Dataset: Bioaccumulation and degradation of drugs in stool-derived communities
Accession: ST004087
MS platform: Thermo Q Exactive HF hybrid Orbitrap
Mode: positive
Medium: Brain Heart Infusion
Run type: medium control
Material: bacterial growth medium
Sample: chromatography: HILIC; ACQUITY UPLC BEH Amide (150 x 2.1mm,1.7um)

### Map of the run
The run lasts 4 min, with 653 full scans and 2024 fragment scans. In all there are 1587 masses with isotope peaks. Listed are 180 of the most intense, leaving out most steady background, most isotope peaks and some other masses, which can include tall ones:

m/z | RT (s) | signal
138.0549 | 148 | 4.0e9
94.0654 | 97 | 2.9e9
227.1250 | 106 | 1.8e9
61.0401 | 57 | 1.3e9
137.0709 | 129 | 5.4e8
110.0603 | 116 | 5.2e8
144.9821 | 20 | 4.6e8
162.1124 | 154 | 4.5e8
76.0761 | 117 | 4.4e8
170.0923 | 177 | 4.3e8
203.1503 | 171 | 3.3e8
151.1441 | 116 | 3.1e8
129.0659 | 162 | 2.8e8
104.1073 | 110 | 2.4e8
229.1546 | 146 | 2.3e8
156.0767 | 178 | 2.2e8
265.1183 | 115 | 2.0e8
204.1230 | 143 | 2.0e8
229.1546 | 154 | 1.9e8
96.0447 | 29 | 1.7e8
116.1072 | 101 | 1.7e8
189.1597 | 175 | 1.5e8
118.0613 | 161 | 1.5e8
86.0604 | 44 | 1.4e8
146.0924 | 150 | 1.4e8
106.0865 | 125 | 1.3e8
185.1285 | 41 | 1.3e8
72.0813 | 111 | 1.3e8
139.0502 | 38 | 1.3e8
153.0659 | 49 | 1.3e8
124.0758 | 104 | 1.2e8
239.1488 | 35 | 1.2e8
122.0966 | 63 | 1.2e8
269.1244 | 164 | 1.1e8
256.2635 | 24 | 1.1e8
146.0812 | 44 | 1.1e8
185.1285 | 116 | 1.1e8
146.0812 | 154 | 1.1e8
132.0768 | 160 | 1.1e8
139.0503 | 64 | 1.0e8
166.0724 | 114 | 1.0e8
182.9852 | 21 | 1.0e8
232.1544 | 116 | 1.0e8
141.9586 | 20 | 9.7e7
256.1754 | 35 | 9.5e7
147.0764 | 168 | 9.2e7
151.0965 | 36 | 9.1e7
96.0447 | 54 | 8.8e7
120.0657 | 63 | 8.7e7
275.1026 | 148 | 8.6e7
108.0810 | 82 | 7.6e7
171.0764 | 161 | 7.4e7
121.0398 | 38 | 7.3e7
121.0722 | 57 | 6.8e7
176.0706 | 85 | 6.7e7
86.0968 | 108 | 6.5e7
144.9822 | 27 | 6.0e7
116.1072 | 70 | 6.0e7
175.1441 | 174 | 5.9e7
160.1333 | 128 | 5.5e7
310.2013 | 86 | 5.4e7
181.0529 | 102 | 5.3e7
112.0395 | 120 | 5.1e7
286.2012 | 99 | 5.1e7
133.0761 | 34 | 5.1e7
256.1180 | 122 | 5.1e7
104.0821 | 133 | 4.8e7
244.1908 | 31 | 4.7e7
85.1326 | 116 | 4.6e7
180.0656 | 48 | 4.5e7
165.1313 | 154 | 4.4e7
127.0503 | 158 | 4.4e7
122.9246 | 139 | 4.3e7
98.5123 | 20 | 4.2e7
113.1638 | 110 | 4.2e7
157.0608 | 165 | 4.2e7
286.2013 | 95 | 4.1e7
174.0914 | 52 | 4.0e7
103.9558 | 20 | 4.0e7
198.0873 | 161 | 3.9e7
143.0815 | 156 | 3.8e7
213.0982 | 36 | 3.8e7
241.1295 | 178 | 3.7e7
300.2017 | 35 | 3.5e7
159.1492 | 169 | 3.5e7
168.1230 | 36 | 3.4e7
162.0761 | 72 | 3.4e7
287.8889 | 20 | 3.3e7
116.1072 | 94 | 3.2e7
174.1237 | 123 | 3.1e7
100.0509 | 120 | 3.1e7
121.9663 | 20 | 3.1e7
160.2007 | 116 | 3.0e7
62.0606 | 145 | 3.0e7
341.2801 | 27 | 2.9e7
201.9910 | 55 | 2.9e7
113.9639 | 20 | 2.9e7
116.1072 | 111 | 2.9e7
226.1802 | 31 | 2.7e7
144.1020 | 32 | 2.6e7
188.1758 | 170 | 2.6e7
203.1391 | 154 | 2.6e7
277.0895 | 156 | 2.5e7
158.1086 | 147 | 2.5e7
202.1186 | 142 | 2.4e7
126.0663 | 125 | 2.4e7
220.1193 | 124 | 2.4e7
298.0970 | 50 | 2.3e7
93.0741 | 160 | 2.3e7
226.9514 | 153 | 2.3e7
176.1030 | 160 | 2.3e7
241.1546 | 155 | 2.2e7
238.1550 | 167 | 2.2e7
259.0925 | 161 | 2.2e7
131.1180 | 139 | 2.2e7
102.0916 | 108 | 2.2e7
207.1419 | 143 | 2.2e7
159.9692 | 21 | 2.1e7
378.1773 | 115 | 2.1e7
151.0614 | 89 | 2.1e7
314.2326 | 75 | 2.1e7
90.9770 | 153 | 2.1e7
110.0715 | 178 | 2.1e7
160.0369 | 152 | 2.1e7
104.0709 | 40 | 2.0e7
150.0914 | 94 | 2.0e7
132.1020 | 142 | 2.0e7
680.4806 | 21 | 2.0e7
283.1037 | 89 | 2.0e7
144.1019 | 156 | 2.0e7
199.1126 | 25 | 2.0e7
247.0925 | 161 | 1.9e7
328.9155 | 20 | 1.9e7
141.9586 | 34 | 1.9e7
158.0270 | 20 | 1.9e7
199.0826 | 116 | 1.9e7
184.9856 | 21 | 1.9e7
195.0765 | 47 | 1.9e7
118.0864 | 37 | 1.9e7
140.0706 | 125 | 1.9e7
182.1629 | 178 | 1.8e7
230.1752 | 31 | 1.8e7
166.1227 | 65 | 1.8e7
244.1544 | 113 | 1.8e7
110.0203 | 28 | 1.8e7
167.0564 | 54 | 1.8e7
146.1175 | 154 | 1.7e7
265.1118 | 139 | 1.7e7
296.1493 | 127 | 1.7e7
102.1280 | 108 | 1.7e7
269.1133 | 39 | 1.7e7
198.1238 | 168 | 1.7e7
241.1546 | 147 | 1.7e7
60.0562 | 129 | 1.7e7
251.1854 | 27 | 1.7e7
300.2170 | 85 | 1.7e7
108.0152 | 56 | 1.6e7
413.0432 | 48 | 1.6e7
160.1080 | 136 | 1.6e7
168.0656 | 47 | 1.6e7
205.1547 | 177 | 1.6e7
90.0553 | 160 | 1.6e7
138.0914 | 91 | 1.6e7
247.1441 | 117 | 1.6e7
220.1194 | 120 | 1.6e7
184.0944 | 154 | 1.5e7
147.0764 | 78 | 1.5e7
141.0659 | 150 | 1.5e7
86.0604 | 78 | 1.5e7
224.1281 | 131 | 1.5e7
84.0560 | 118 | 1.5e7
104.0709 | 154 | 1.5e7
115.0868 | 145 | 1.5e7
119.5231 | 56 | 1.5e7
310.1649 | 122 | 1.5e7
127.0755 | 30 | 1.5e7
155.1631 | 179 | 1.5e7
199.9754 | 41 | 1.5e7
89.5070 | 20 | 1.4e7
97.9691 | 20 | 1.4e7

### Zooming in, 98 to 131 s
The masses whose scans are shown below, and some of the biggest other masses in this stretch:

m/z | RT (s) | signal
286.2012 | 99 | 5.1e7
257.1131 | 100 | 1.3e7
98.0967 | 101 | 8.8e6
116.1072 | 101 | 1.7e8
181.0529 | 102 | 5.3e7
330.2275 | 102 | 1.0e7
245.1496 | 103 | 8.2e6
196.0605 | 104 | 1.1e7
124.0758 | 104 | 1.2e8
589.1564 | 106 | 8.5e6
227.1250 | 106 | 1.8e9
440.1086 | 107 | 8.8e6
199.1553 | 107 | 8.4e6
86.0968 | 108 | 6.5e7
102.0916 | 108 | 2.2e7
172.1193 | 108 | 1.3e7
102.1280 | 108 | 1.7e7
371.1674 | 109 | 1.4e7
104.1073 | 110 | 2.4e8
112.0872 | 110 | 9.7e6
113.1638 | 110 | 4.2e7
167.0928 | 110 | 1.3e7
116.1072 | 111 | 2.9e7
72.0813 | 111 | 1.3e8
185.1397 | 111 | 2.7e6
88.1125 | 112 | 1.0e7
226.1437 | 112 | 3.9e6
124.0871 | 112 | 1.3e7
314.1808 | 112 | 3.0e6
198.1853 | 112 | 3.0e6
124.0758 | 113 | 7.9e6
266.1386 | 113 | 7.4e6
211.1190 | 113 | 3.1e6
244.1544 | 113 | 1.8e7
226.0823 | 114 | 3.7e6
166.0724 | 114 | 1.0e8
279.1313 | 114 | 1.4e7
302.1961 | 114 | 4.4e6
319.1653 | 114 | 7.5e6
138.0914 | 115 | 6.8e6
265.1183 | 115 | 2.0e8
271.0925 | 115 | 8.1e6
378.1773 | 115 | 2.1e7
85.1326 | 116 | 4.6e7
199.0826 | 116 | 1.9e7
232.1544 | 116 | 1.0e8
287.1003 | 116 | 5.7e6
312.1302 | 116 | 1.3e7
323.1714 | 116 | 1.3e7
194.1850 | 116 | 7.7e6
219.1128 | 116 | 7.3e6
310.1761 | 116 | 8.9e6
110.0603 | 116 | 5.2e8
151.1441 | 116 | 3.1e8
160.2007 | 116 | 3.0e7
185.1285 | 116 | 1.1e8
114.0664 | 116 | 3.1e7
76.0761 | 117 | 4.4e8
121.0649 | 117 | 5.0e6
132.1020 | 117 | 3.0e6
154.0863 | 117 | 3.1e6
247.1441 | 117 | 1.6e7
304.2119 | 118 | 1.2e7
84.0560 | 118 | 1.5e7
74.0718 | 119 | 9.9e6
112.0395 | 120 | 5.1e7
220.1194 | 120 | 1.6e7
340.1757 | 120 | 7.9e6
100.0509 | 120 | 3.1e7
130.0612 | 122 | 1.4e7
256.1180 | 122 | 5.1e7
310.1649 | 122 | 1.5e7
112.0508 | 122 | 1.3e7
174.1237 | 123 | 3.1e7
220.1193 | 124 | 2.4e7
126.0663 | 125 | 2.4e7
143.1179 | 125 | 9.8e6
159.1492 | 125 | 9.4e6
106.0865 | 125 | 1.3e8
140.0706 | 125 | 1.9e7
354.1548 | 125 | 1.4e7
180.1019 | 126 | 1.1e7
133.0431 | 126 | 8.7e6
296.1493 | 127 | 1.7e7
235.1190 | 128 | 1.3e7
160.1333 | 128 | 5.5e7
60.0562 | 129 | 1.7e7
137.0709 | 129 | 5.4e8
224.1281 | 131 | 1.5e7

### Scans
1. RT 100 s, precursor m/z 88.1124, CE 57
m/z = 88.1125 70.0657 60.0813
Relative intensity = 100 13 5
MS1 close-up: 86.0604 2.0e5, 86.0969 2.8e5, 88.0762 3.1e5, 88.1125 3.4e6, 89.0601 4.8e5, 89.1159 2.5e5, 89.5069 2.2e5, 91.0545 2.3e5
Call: Ion C5H14N+, likely [M+H]+ of C5H13N; structure open.

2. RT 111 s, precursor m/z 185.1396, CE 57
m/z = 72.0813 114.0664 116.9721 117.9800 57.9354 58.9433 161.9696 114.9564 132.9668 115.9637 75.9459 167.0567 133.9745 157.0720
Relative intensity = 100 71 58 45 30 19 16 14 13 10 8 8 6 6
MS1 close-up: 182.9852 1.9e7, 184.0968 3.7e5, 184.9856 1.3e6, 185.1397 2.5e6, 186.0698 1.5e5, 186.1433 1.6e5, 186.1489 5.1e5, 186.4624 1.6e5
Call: Small ions: 114.0664 C4H8N3O+, 72.0813 C4H10N+.

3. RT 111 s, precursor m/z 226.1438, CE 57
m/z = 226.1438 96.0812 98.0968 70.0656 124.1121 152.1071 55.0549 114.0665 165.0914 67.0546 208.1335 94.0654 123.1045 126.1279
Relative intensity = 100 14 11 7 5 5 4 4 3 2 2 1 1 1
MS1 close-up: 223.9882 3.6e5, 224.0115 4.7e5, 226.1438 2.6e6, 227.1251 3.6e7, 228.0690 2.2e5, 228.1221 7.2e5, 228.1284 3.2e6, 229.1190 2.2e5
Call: Ion C12H20NO3+, likely [M+H]+ of C12H19NO3; structure open.
Peaks: 55.0549 C4H7+; 67.0546 C5H7+; 70.0656 C4H8N+; 94.0654 C6H8N+; 96.0812 C6H10N+; 98.0968 C6H12N+; 124.1121 C8H14N+; 126.1279 C8H16N+; 152.1071 C9H14NO+; 165.0914 C10H13O2+; 208.1335 C12H18NO2+; 226.1438 C12H20NO3+ (precursor)

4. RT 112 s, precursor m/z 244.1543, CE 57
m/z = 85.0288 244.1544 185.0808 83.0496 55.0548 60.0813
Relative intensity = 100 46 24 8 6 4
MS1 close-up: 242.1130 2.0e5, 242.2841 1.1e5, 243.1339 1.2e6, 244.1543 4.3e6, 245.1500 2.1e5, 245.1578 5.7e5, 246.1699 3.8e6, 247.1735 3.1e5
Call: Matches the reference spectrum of CAR 5:1: C12H22NO4, ion [M]+. (acylcarnitine).
Peaks: 55.0548 C4H7+; 60.0813 C3H10N+; 83.0496 C5H7O+; 85.0288 C4H5O2+; 185.0808 C9H13O4+; 244.1544 C12H22NO4+ (precursor)

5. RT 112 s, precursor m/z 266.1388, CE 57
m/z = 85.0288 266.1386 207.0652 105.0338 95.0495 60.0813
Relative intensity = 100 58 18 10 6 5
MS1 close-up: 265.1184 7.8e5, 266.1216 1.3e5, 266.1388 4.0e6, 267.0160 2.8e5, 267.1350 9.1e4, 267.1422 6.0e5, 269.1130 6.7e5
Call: The ion is C14H20NO4+.
Peaks: 60.0813 C3H10N+; 85.0288 C4H5O2+; 95.0495 C6H7O+; 105.0338 C7H5O+; 207.0652 C11H11O4+; 266.1386 C14H20NO4+ (precursor)

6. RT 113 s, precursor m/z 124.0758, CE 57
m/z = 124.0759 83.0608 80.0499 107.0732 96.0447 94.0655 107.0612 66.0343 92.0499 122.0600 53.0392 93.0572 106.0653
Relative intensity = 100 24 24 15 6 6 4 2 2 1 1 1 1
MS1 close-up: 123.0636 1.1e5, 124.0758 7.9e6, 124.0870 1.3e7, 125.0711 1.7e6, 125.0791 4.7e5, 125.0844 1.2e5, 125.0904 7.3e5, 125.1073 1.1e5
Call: The ion is C7H10NO+. Likely class: Pyridines and derivatives. Possibly formed in the source. The spectrum may be mixed.
Peaks: 53.0392 C4H5+; 66.0343 C4H4N+; 80.0499 C5H6N+; 92.0499 C6H6N+; 94.0655 C6H8N+; 96.0447 C5H6NO+; 106.0653 C7H8N+; 107.0732 C7H9N+•; 124.0759 C7H10NO+ (precursor)

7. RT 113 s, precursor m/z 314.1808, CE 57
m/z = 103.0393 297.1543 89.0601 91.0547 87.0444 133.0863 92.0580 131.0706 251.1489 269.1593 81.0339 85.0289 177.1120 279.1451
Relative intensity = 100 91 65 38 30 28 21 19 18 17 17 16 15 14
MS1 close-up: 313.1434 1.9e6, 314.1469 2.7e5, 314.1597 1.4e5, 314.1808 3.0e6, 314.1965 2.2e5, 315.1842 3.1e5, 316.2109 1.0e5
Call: Likely magnesium adduct ion: MgC12H26N4O4+.

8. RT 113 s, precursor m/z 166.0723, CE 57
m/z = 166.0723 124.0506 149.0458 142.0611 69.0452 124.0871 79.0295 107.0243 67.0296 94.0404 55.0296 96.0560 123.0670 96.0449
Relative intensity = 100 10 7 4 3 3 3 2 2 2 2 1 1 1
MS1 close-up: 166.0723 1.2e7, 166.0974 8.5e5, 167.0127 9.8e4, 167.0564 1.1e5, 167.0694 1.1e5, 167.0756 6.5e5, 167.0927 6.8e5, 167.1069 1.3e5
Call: 7-MeG, C6H7N5O, [M+H]+, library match (level 2). SMILES Cn1cnc2[nH]c(=N)nc(O)c21 No standard was run, so an isomer is possible. Belongs to Organoheterocyclic compounds / Imidazopyrimidines.
Peaks: 55.0296 C2H3N2+; 67.0296 C3H3N2+; 69.0452 C3H5N2+; 79.0295 C4H3N2+; 94.0404 C4H4N3+; 96.0560 C4H6N3+; 107.0243 C5H3N2O+; 124.0506 C5H6N3O+; 149.0458 C6H5N4O+; 166.0723 C6H8N5O+ (precursor)

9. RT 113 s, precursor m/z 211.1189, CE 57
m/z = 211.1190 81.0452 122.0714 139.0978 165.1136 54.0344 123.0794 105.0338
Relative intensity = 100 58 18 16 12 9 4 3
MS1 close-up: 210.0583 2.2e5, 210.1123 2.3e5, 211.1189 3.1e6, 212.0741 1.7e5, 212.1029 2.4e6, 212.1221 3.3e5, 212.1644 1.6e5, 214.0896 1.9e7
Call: Ion C9H15N4O2+, likely [M+H]+ of C9H14N4O2; structure open. Likely class: Diazines.
Peaks: 54.0344 C3H4N+; 81.0452 C4H5N2+; 105.0338 C7H5O+; 122.0714 C6H8N3+; 139.0978 C6H11N4+; 165.1136 C8H13N4+; 211.1190 C9H15N4O2+ (precursor)
Candidates for C9H14N4O2 [M+H]+, with the chance of each: Cc1ncc(CNC(=O)C(C)O)c(N)n1 (in silico), p=0.19; something else, p=0.81

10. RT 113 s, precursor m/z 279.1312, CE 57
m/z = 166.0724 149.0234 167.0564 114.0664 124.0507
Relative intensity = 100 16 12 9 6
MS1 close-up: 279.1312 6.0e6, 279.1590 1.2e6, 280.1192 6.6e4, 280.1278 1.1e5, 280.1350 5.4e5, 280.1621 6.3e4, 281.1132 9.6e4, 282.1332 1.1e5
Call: Small ions: 166.0724 C6H8N5O+, 114.0664 C4H8N3O+.

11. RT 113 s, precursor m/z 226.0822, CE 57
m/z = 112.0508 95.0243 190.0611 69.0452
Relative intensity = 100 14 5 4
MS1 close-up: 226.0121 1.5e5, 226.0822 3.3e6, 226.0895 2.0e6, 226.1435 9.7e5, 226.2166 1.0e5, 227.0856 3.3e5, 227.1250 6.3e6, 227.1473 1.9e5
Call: The ion is C9H12N3O4+. Likely class: Diazines.
Peaks: 69.0452 C3H5N2+; 95.0243 C4H3N2O+; 112.0508 C4H6N3O+; 190.0611 C9H8N3O2+
Candidates for C9H11N3O4 [M+H]+, with the chance of each: 3'-deoxy-3',4'-didehydro-cytidine, Nc1ccn(C2OC(CO)=CC2O)c(=O)n1, p=0.16; Ancitabine, N=c1ccn2c(n1)OC1C(O)C(CO)OC12, p=0.15; Nc1ccn(C2CC(O)C(C=O)O2)c(=O)n1, p=0.11; something else, p=0.58

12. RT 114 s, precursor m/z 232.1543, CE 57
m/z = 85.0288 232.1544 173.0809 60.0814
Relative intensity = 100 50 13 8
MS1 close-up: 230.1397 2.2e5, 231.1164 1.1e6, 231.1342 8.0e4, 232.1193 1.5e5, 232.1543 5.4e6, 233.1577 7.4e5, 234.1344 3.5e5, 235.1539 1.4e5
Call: The ion is C11H22NO4+. Likely class: Fatty Acyls.
Peaks: 60.0814 C3H10N+; 85.0288 C4H5O2+; 173.0809 C8H13O4+; 232.1544 C11H22NO4+ (precursor)

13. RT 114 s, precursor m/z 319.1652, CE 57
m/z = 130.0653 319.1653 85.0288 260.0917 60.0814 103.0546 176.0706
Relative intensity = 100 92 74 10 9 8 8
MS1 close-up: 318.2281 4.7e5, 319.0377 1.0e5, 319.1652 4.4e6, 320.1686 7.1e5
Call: Tentatively C[N+](C)(C)CC(CC(=O)[O-])OC(=O)Cc1c[nH]c2ccccc12 (C17H22N2O4, [M+H]+).
Peaks: 60.0814 C3H10N+; 85.0288 C4H5O2+; 103.0546 C8H7+; 130.0653 C9H8N+; 176.0706 C10H10NO2+; 260.0917 C14H14NO4+; 319.1653 C17H23N2O4+ (precursor)
Candidates for C17H22N2O4 [M+H]+, with the chance of each: C[N+](C)(C)CC(CC(=O)[O-])OC(=O)Cc1c[nH]c2ccccc12, p=0.60; C[N+](C)(C)CC(CC(=O)[O-])OC(=O)Cn1ccc2ccccc21 (in silico), p=0.04; something else, p=0.36

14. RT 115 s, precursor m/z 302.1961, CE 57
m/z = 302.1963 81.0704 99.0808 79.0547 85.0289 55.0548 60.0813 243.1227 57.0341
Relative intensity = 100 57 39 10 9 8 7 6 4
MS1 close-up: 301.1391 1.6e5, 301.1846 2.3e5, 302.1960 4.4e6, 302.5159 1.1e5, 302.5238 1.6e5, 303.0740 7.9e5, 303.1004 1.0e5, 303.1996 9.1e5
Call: Ion C15H28NO5+, likely [M+H]+ of C15H27NO5; structure open.
Peaks: 55.0548 C4H7+; 57.0341 C3H5O+; 60.0813 C3H10N+; 79.0547 C6H7+; 81.0704 C6H9+; 85.0289 C4H5O2+; 99.0808 C6H11O+; 243.1227 C12H19O5+; 302.1963 C15H28NO5+ (precursor)

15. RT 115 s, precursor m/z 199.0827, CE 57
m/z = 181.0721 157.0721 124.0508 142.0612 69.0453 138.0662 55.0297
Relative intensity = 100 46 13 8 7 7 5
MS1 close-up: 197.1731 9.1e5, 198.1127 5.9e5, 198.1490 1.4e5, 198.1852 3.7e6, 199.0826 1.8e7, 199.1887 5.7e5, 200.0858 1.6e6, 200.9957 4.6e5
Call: Ion C7H11N4O3+, likely [M+H]+ of C7H10N4O3; structure open. Likely class: Organonitrogen compounds.
Peaks: 55.0297 C2H3N2+; 69.0453 C3H5N2+; 124.0508 C5H6N3O+; 138.0662 C6H8N3O+; 142.0612 C5H8N3O2+; 157.0721 C5H9N4O2+; 181.0721 C7H9N4O2+

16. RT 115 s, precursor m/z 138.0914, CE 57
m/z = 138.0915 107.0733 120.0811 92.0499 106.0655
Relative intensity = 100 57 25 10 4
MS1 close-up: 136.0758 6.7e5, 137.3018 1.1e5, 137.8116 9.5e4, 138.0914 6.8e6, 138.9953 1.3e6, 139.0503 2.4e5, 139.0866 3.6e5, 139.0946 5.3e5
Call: The ion is C8H12NO+. Likely class: Pyridines and derivatives. Possibly formed in the source.
Peaks: 92.0499 C6H6N+; 106.0655 C7H8N+; 107.0733 C7H9N+•; 120.0811 C8H10N+; 138.0915 C8H12NO+ (precursor)

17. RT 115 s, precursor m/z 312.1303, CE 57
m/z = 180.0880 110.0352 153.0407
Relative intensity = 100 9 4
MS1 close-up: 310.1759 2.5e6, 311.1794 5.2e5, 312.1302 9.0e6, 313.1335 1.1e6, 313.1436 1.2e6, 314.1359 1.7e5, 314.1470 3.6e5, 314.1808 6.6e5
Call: Level 2: N2,N2-Dimethylguanosine | C12H17N5O5 | [M+H]+ | CN(C)c1nc(=O)c2ncn(C3OC(CO)C(O)C3O)c2[nH]1 Stereochemistry is not determined. (Purine nucleosides).
Peaks: 110.0352 C4H4N3O+; 153.0407 C5H5N4O2+; 180.0880 C7H10N5O+ (piece *n1cnc2c(=O)nc(N(C)C)[nH]c21)

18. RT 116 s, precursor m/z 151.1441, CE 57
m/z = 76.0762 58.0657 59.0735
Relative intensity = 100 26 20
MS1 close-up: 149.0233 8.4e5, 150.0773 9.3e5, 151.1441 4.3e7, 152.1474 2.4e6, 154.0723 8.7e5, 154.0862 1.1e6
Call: The ion is C6H19N2O2+. Likely class: Organonitrogen compounds.
Peaks: 58.0657 C3H8N+; 76.0762 C3H10NO+

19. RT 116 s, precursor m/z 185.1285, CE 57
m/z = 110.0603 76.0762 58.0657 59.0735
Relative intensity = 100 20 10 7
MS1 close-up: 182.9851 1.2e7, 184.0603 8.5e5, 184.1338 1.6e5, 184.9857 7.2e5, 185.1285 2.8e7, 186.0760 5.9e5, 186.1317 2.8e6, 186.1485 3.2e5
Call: Ion formula probably C9H17N2O2+.
Peaks: 58.0657 C3H8N+; 76.0762 C3H10NO+; 110.0603 C6H8NO+

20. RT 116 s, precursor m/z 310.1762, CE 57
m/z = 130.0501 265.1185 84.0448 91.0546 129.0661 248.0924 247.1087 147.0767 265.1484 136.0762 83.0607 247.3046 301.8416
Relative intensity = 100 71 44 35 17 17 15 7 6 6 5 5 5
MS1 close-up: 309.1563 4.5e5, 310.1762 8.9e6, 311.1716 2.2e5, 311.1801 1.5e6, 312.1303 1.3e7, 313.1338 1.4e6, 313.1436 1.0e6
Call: Ion formula probably C15H24N3O4+.
Peaks: 83.0607 C4H7N2+; 84.0448 C4H6NO+; 91.0546 C7H7+; 129.0661 C5H9N2O2+; 130.0501 C5H8NO3+; 136.0762 C8H10NO+; 147.0767 C5H11N2O3+; 247.1087 C13H15N2O3+; 265.1185 C13H17N2O4+

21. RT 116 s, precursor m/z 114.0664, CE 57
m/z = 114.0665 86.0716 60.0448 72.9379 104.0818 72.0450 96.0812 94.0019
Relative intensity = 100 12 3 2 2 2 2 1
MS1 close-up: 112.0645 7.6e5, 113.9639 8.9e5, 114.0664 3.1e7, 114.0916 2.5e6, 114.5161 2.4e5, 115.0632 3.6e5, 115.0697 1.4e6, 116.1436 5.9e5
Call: Ion C4H8N3O+, likely [M+H]+ of C4H7N3O; structure open.
Peaks: 60.0448 C2H6NO+; 72.0450 C3H6NO+; 86.0716 C3H8N3+; 114.0665 C4H8N3O+ (precursor)

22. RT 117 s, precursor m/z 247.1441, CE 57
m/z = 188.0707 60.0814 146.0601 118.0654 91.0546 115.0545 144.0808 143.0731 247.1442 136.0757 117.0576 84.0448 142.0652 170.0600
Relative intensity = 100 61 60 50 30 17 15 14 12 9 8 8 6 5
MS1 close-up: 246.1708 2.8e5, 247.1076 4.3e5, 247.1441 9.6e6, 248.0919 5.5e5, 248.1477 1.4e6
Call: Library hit: Hypaphorine; C14H19N2O2; [M]+; C[N+](C)(C)C(Cc1c[nH]c2ccccc12)C(=O)O. Compound class: Carboxylic acids and derivatives.
Peaks: 60.0814 C3H10N+ protonated trimethylamine; 91.0546 C7H7+; 115.0545 C9H7+; 118.0654 C8H8N+ (piece *c1c[nH]c2ccccc12); 142.0652 C10H8N+; 143.0731 C10H9N+•; 144.0808 C10H10N+; 146.0601 C9H8NO+; 170.0600 C11H8NO+; 188.0707 C11H10NO2+ (piece *C(Cc1c[nH]c2ccccc12)C(=O)O); 247.1442 C14H19N2O2+ (precursor)

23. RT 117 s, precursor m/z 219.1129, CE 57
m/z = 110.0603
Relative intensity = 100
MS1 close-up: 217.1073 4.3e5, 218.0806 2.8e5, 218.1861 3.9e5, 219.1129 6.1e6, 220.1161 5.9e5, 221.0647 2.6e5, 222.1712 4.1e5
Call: The ion is C12H15N2O2+. Possibly formed in the source.
Peaks: 110.0603 C6H8NO+

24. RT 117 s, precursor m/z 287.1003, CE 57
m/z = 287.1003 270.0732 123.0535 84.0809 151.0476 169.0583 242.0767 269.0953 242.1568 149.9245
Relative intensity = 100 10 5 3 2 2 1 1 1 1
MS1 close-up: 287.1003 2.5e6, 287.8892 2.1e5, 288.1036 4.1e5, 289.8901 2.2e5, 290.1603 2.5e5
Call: [M+Na]+ of C13H16N2O4: Phenylacetylglutamine, NC(=O)CCC(NC(=O)Cc1ccccc1)C(=O)O.

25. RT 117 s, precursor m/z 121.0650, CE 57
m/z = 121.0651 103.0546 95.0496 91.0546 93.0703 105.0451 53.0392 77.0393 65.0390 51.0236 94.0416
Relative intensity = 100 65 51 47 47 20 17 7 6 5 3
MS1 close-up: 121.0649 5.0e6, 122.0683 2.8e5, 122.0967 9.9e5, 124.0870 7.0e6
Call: The ion is C8H9O+.
Peaks: 51.0236 C4H3+; 53.0392 C4H5+; 65.0390 C5H5+; 77.0393 C6H5+; 91.0546 C7H7+; 93.0703 C7H9+; 95.0496 C6H7O+; 103.0546 C8H7+; 121.0651 C8H9O+ (precursor)

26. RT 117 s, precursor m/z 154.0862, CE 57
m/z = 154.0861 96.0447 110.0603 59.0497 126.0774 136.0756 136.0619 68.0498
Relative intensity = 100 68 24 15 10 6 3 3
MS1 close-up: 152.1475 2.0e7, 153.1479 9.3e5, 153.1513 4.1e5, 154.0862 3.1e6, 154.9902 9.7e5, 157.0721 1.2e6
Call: The ion is C8H12NO2+.
Peaks: 59.0497 C3H7O+; 68.0498 C4H6N+; 96.0447 C5H6NO+; 110.0603 C6H8NO+; 136.0756 C8H10NO+; 154.0861 C8H12NO2+ (precursor)

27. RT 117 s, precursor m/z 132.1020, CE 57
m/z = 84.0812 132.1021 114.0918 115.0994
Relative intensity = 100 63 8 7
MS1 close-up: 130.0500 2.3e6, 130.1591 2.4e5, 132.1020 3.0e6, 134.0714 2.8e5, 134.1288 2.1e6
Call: Ion C6H14NO2+, likely [M+H]+ of C6H13NO2; structure open.
Peaks: 84.0812 C5H10N+; 114.0918 C6H12NO+; 132.1021 C6H14NO2+ (precursor)
Candidates for C6H13NO2 [M+H]+, with the chance of each: N-Methylvaline, CNC(C(=O)O)C(C)C, p=0.09; Leucine, CC(C)CC(N)C(=O)O, p=0.08; something else, p=0.83

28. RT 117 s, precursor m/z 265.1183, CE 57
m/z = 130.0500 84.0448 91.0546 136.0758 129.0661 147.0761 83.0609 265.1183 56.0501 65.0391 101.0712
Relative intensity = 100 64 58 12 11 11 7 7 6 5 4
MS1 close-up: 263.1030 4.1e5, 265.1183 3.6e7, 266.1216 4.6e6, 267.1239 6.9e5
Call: Appears at about the same time as scan 24, and the two masses fit one molecule, C13H16N2O4, as [M+Na]+ there and [M+H]+ here. Level 2: Phenylacetylglutamine | C13H16N2O4 | [M+H]+ | NC(=O)CCC(NC(=O)Cc1ccccc1)C(=O)O. (Organic acids and derivatives / Carboxylic acids and derivatives).
Peaks: 56.0501 C3H6N+; 83.0609 C4H7N2+; 84.0448 C4H6NO+; 91.0546 C7H7+ benzyl/tropylium; 101.0712 C4H9N2O+; 129.0661 C5H9N2O2+; 130.0500 C5H8NO3+ (piece *C(CCC(N)=O)C(=O)O); 136.0758 C8H10NO+ (piece *NC(=O)Cc1ccccc1); 147.0761 C5H11N2O3+ (piece *NC(CCC(N)=O)C(=O)O); 265.1183 C13H17N2O4+ (precursor)

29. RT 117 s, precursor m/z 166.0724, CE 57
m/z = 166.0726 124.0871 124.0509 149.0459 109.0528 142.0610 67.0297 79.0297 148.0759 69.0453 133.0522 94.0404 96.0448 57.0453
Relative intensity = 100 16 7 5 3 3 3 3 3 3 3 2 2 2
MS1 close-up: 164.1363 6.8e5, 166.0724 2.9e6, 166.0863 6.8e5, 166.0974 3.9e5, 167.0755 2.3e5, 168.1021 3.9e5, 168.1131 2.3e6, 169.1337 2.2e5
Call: Ion C6H8N5O+, likely [M+H]+ of C6H7N5O; structure open.

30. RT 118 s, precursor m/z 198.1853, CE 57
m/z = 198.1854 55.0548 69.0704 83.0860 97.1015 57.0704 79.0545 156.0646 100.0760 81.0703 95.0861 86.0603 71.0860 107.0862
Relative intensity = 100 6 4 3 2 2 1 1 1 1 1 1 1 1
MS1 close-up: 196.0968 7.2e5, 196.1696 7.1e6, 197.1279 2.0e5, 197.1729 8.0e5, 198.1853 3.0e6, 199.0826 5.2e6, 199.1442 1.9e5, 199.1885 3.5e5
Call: Neutral formula C12H23NO ([M+H]+); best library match Azacyclotridecan-2-one, SMILES O=C1CCCCCCCCCCCN1. Ambiguous: N-Octyl-2-pyrrolidone (CCCCCCCCN1CCCC1=O) fits too.
Peaks: 55.0548 C4H7+; 57.0704 C4H9+; 69.0704 C5H9+; 71.0860 C5H11+; 79.0545 C6H7+; 81.0703 C6H9+; 83.0860 C6H11+; 86.0603 C4H8NO+; 95.0861 C7H11+; 97.1015 C7H13+; 100.0760 C5H10NO+; 107.0862 C8H11+; 198.1854 C12H24NO+ (precursor)

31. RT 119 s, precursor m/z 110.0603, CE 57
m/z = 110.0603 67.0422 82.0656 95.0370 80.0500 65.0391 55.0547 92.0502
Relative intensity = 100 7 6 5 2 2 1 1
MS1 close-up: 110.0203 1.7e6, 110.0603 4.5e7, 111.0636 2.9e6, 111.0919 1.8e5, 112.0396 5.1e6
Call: The ion is C6H8NO+. Likely class: Pyridines and derivatives.
Peaks: 55.0547 C4H7+; 65.0391 C5H5+; 80.0500 C5H6N+; 82.0656 C5H8N+; 92.0502 C6H6N+; 95.0370 C5H5NO+•; 110.0603 C6H8NO+ (precursor)

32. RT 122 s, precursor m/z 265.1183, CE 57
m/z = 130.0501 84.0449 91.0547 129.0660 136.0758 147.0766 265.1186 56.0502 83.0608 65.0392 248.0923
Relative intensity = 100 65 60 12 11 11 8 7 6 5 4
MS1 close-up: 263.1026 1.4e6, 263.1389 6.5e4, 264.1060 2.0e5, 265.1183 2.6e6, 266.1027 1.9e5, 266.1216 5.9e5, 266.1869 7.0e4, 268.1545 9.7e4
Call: Comes out with scan 24, and together they fit one molecule, C13H16N2O4, as [M+Na]+ there and [M+H]+ here. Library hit: Phenylacetylglutamine; C13H16N2O4; [M+H]+; NC(=O)CCC(NC(=O)Cc1ccccc1)C(=O)O. Regioisomers cannot be ruled out by MS2. Class: Organic acids and derivatives / Carboxylic acids and derivatives.
Peaks: 56.0502 C3H6N+; 83.0608 C4H7N2+; 84.0449 C4H6NO+; 91.0547 C7H7+ benzyl/tropylium; 129.0660 C5H9N2O2+; 130.0501 C5H8NO3+ (piece *C(CCC(N)=O)C(=O)O); 136.0758 C8H10NO+ (piece *NC(=O)Cc1ccccc1); 147.0766 C5H11N2O3+ (piece *NC(CCC(N)=O)C(=O)O); 248.0923 C13H14NO4+; 265.1186 C13H17N2O4+ (precursor)

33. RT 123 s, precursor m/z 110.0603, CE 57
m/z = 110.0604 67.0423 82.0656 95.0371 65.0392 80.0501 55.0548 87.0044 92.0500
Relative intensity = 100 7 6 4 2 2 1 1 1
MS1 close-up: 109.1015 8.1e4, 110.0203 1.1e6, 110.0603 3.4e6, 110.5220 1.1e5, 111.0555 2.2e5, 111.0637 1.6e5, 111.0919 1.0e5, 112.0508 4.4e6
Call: The ion is C6H8NO+. Likely class: Pyridines and derivatives.
Peaks: 55.0548 C4H7+; 65.0392 C5H5+; 80.0501 C5H6N+; 82.0656 C5H8N+; 92.0500 C6H6N+; 95.0371 C5H5NO+•; 110.0604 C6H8NO+ (precursor)

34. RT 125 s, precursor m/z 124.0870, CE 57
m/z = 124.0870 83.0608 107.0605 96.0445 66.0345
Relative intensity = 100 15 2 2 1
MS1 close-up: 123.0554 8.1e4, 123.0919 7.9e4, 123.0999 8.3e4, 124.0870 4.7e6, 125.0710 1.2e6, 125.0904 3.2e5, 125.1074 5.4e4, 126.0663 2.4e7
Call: The ion is C6H10N3+.
Peaks: 66.0345 C4H4N+; 83.0608 C4H7N2+; 107.0605 C6H7N2+; 124.0870 C6H10N3+ (precursor)

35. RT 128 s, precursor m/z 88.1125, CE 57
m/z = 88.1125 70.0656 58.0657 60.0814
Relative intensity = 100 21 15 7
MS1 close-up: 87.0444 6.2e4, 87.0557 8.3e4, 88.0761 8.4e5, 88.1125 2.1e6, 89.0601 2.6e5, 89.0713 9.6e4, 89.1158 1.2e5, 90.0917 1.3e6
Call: Ion C5H14N+, likely [M+H]+ of C5H13N; structure open. Likely class: Organonitrogen compounds.
Peaks: 58.0657 C3H8N+; 60.0814 C3H10N+; 88.1125 C5H14N+ (precursor)
Candidates for C5H13N [M+H]+, with the chance of each: N-ethylpropan-1-amine, CCCNCC, p=0.10; N-ethylpropan-2-amine, CCNC(C)C, p=0.09; Isoamylamine, CC(C)CCN, p=0.06; Pentylamine, CCCCCN, p=0.05; N,N-dimethylpropan-1-amine, CCCN(C)C, p=0.04; something else, p=0.66

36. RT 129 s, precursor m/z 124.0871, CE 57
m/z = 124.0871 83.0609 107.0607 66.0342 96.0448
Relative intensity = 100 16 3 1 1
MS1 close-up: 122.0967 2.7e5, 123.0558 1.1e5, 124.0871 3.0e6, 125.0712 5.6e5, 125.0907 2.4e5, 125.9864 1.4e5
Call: The ion is C6H10N3+.
Peaks: 66.0342 C4H4N+; 83.0609 C4H7N2+; 107.0607 C6H7N2+; 124.0871 C6H10N3+ (precursor)

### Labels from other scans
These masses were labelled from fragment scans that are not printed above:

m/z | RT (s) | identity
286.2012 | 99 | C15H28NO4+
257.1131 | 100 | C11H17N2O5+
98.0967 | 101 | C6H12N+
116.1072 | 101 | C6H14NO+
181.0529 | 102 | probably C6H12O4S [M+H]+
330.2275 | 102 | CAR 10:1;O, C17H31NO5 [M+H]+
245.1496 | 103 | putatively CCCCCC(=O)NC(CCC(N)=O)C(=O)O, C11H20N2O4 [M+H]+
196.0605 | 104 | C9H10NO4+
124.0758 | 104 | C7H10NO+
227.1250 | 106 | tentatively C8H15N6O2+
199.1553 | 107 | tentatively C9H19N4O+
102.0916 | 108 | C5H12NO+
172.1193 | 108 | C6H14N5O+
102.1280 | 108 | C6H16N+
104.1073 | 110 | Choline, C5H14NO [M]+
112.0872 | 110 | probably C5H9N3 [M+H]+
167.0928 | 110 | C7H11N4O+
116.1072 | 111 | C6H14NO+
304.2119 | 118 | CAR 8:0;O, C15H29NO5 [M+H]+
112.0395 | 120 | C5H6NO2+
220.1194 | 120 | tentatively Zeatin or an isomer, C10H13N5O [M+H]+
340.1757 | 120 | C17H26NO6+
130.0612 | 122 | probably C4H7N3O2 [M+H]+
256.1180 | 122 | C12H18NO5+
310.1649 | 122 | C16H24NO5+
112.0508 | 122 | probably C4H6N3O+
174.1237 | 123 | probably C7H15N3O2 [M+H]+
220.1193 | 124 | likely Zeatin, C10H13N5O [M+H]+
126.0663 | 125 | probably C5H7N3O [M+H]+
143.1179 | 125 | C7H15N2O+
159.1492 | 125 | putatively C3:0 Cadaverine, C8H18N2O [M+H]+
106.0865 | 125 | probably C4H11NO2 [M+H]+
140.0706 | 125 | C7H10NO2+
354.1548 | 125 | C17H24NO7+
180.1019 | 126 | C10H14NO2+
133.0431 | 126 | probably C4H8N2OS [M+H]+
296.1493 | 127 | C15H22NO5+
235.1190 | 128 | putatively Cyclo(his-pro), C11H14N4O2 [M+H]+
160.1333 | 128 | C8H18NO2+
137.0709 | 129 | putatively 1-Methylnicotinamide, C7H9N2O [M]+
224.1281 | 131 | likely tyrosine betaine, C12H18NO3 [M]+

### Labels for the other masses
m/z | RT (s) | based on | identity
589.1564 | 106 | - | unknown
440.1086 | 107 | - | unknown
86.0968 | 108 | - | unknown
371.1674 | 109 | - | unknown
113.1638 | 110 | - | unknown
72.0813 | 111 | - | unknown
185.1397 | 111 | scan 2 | unknown
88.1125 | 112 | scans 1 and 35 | probably C5H13N [M+H]+
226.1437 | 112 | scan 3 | probably C12H19NO3 [M+H]+
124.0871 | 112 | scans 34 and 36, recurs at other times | C6H10N3+ (perhaps background, or a peak's tail)
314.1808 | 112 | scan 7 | probably a magnesium adduct ion
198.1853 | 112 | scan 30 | putatively Azacyclotridecan-2-one or an isomer, C12H23NO [M+H]+, usually a lab contaminant
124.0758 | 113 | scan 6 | C7H10NO+ (the spectrum may be mixed)
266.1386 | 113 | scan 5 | C14H20NO4+
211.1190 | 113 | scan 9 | probably C9H14N4O2 [M+H]+
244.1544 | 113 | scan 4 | putatively CAR 5:1, C12H22NO4 [M]+
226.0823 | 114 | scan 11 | C9H12N3O4+
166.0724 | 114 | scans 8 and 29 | putatively 7-MeG, C6H7N5O [M+H]+
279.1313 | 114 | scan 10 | unknown
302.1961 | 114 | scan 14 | probably C15H27NO5 [M+H]+
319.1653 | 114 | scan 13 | tentatively C[N+](C)(C)CC(CC(=O)[O-])OC(=O)Cc1c[nH]c2ccccc12, C17H22N2O4 [M+H]+
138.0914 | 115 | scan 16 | C8H12NO+
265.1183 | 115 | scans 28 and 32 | putatively Phenylacetylglutamine, C13H16N2O4 [M+H]+
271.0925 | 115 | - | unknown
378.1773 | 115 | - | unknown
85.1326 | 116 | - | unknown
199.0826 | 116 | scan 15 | probably C7H10N4O3 [M+H]+
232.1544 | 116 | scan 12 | C11H22NO4+
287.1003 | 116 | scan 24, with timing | probably [M+Na]+ of the molecule that gives 265.1183 (putatively Phenylacetylglutamine)
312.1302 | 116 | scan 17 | putatively N2,N2-Dimethylguanosine, C12H17N5O5 [M+H]+
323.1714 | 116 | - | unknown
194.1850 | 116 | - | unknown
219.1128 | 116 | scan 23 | C12H15N2O2+
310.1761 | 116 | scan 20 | tentatively C15H24N3O4+
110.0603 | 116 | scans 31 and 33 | C6H8NO+
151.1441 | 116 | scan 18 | C6H19N2O2+
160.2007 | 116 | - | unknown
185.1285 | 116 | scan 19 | tentatively C9H17N2O2+
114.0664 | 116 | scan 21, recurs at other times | probably C4H7N3O [M+H]+ (perhaps background, or a peak's tail)
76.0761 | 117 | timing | probably an in-source fragment of the molecule that gives 151.1441 (C6H19N2O2+)
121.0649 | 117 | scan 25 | C8H9O+
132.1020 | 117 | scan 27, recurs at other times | probably C6H13NO2 [M+H]+ (perhaps background, or a peak's tail)
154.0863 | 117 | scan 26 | C8H12NO2+
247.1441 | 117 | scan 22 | putatively Hypaphorine, C14H19N2O2 [M]+
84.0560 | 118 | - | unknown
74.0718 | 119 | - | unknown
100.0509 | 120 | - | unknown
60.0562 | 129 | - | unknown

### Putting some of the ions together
- At 115 s, 2 masses probably come from one molecule, putatively Phenylacetylglutamine (C13H16N2O4): 265.1183 [M+H]+ and 287.1003 [M+Na]+.